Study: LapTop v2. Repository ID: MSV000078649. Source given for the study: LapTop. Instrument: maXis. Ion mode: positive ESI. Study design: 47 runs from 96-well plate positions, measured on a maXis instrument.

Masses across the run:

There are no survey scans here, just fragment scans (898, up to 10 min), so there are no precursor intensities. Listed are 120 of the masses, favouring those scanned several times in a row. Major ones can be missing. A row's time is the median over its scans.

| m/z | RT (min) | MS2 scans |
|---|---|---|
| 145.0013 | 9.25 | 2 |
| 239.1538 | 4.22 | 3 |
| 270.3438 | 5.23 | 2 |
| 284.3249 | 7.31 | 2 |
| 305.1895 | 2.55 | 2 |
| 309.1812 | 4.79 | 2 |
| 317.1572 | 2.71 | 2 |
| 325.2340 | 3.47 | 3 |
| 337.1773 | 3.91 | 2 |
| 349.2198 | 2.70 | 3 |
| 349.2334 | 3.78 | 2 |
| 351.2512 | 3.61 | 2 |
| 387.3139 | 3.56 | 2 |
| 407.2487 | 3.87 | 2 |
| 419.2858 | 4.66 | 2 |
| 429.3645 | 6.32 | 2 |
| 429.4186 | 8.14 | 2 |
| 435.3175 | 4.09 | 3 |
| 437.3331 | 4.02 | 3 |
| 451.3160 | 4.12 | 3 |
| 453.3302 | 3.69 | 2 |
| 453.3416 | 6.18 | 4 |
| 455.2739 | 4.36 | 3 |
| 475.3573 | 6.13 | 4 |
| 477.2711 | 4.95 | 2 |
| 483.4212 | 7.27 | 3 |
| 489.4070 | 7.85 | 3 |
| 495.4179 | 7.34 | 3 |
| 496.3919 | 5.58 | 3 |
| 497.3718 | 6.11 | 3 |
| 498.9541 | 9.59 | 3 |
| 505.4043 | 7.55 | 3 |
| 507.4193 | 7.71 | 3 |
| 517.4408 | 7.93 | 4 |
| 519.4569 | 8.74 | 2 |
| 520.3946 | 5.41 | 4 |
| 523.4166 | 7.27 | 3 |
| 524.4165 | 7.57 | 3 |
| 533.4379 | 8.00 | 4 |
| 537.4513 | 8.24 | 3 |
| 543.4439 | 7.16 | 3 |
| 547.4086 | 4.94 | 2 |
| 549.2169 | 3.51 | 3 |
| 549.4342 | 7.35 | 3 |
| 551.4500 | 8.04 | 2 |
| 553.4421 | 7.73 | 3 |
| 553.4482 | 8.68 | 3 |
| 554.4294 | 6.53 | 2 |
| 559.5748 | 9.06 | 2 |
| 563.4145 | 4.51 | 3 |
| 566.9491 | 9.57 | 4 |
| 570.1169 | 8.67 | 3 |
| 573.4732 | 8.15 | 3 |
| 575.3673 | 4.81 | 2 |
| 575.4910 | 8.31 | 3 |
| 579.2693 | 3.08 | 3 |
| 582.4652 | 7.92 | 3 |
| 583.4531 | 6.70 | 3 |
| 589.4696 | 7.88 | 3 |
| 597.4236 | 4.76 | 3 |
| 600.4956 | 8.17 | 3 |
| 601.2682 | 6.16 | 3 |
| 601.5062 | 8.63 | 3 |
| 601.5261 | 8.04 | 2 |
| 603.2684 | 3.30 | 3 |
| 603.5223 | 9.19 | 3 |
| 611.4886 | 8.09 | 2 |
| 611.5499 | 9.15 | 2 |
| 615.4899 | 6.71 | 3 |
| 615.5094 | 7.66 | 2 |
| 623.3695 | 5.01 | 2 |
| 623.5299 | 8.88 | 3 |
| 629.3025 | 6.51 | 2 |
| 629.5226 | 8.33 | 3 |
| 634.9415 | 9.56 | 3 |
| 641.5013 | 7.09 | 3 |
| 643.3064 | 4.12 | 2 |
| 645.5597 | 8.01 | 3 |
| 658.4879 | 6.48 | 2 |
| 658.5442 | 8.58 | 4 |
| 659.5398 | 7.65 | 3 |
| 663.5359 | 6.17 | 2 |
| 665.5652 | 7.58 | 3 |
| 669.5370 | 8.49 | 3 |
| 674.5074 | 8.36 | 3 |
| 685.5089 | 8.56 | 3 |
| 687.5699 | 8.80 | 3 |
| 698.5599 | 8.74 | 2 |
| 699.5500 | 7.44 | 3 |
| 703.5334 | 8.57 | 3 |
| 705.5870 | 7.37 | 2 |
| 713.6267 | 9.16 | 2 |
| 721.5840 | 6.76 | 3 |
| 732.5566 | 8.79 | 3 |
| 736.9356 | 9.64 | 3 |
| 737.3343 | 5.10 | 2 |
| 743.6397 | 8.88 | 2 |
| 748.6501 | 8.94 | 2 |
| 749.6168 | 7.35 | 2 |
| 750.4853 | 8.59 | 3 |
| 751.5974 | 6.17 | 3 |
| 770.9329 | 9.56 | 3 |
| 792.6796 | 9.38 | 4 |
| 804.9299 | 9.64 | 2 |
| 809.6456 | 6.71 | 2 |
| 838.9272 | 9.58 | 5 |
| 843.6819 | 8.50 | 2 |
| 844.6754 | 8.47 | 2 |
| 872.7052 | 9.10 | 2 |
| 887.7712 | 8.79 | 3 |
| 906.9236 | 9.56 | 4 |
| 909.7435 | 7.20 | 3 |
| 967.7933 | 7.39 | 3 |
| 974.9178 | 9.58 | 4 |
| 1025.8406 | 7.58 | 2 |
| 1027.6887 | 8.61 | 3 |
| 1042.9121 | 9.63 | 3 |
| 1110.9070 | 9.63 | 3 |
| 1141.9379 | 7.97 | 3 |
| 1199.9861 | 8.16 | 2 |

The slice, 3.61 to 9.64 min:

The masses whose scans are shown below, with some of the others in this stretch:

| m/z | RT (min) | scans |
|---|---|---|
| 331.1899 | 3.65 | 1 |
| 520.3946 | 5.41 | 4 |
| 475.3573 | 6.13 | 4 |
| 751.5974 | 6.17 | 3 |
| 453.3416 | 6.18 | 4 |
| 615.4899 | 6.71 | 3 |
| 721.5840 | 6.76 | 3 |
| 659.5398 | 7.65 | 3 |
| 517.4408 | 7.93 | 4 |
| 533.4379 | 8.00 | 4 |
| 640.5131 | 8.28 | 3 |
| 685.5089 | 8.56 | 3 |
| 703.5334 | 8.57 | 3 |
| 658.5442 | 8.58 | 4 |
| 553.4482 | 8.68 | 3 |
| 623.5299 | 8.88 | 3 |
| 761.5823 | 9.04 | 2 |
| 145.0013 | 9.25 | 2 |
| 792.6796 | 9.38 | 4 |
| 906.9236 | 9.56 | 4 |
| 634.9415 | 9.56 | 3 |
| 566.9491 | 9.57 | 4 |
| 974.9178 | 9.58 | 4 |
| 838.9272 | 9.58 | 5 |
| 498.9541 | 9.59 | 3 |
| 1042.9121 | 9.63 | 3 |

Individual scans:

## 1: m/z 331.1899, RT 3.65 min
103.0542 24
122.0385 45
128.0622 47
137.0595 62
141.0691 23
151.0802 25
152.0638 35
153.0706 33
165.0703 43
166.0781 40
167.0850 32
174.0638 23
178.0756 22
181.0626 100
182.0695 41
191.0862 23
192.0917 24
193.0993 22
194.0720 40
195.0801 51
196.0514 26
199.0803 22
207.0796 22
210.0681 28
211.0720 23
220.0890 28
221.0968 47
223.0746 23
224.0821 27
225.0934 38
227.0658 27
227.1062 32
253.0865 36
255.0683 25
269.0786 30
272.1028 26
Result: Tentative composition C20H27O4+. Some main peaks are unassigned, so the spectrum may be mixed.

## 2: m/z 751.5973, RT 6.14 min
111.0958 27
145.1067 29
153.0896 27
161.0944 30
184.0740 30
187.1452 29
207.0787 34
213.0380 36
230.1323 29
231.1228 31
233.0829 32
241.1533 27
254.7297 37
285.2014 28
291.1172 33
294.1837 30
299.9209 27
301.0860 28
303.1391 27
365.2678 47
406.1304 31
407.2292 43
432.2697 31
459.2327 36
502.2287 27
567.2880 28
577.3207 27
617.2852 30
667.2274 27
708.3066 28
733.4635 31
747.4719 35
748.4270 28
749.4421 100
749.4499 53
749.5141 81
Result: Tentative composition C40H84N2O8P+.

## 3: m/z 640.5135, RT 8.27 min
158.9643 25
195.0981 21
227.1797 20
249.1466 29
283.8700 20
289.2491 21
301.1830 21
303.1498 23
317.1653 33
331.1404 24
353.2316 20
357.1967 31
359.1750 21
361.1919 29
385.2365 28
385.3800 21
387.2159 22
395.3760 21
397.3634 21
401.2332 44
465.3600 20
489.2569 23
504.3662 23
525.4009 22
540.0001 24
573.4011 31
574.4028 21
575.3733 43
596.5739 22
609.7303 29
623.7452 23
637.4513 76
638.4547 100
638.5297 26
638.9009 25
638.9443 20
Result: Tentative composition C37H70NO7+.

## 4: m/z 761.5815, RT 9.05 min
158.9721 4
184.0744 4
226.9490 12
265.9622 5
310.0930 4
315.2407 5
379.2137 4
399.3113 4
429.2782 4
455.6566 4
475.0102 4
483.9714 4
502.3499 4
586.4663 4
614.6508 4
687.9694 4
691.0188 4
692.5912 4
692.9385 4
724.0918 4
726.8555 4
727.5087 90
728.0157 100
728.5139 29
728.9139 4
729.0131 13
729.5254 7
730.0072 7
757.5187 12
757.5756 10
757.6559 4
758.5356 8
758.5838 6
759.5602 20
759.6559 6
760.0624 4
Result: Tentative composition C41H82N2O8P+. Some main peaks are unassigned, so the spectrum may be mixed.

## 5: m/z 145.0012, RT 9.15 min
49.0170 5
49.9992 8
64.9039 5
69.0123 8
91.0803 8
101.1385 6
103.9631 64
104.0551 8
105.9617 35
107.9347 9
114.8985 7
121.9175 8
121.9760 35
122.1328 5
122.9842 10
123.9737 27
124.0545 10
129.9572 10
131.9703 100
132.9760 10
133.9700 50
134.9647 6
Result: Reads as inorganic or metal-containing ion. Confidence 0.65.

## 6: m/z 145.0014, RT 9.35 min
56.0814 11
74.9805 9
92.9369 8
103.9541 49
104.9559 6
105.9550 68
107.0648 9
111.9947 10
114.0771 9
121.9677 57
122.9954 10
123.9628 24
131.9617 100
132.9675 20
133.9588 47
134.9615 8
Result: Reads as inorganic or metal-containing ion. Confidence 0.80.

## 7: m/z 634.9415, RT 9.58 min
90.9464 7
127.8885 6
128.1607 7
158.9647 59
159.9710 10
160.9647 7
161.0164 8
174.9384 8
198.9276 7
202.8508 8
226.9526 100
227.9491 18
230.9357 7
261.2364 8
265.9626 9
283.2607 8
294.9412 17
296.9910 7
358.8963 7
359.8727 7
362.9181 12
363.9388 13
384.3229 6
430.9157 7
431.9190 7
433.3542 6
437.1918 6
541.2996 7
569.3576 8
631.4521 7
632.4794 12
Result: Reads as inorganic or metal-containing ion. Confidence 0.65.

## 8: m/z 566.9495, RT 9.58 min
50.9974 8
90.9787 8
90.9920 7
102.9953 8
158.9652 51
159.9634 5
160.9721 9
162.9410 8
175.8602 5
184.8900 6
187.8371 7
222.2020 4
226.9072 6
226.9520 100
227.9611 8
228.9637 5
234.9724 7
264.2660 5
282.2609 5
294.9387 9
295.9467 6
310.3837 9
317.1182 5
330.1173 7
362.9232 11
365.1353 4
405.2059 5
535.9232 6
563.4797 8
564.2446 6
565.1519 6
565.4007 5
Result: Reads as inorganic or metal-containing ion. Confidence 0.65.

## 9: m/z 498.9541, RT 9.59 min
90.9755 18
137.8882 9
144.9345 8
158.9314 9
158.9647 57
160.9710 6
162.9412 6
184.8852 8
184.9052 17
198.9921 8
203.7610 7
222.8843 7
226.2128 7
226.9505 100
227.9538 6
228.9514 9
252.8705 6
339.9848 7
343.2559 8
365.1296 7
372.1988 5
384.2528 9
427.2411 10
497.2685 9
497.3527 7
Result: Reads as inorganic or metal-containing ion. Confidence 0.65.

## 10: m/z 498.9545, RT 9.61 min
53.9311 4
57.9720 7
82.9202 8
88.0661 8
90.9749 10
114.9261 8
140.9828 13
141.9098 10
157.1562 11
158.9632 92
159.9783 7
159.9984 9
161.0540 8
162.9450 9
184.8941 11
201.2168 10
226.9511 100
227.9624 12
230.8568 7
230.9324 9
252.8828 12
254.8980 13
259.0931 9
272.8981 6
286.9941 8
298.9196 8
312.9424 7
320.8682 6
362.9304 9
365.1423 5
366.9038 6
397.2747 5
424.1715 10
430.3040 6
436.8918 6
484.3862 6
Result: Reads as inorganic or metal-containing ion. Confidence 0.65.

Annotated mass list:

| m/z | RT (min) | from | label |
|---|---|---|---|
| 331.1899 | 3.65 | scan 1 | tentatively C20H27O4+ (the spectrum may be mixed) |
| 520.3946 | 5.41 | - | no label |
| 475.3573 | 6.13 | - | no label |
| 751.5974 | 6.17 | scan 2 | tentatively C40H84N2O8P+ |
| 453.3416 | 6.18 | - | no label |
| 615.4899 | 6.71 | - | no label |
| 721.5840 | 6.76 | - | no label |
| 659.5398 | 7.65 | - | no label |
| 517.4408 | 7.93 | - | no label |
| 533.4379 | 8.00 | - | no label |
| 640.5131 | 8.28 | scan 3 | tentatively C37H70NO7+ |
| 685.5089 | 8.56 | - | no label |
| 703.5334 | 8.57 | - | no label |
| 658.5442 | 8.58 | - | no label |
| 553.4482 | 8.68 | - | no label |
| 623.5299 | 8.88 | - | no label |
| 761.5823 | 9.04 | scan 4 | tentatively C41H82N2O8P+ (the spectrum may be mixed) |
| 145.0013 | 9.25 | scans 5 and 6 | probably an inorganic or metal-containing ion |
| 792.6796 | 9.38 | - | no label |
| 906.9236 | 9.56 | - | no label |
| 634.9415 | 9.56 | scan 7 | probably an inorganic or metal-containing ion |
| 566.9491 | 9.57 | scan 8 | probably an inorganic or metal-containing ion |
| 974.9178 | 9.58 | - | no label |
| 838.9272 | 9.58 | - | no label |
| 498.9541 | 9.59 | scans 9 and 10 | probably an inorganic or metal-containing ion |
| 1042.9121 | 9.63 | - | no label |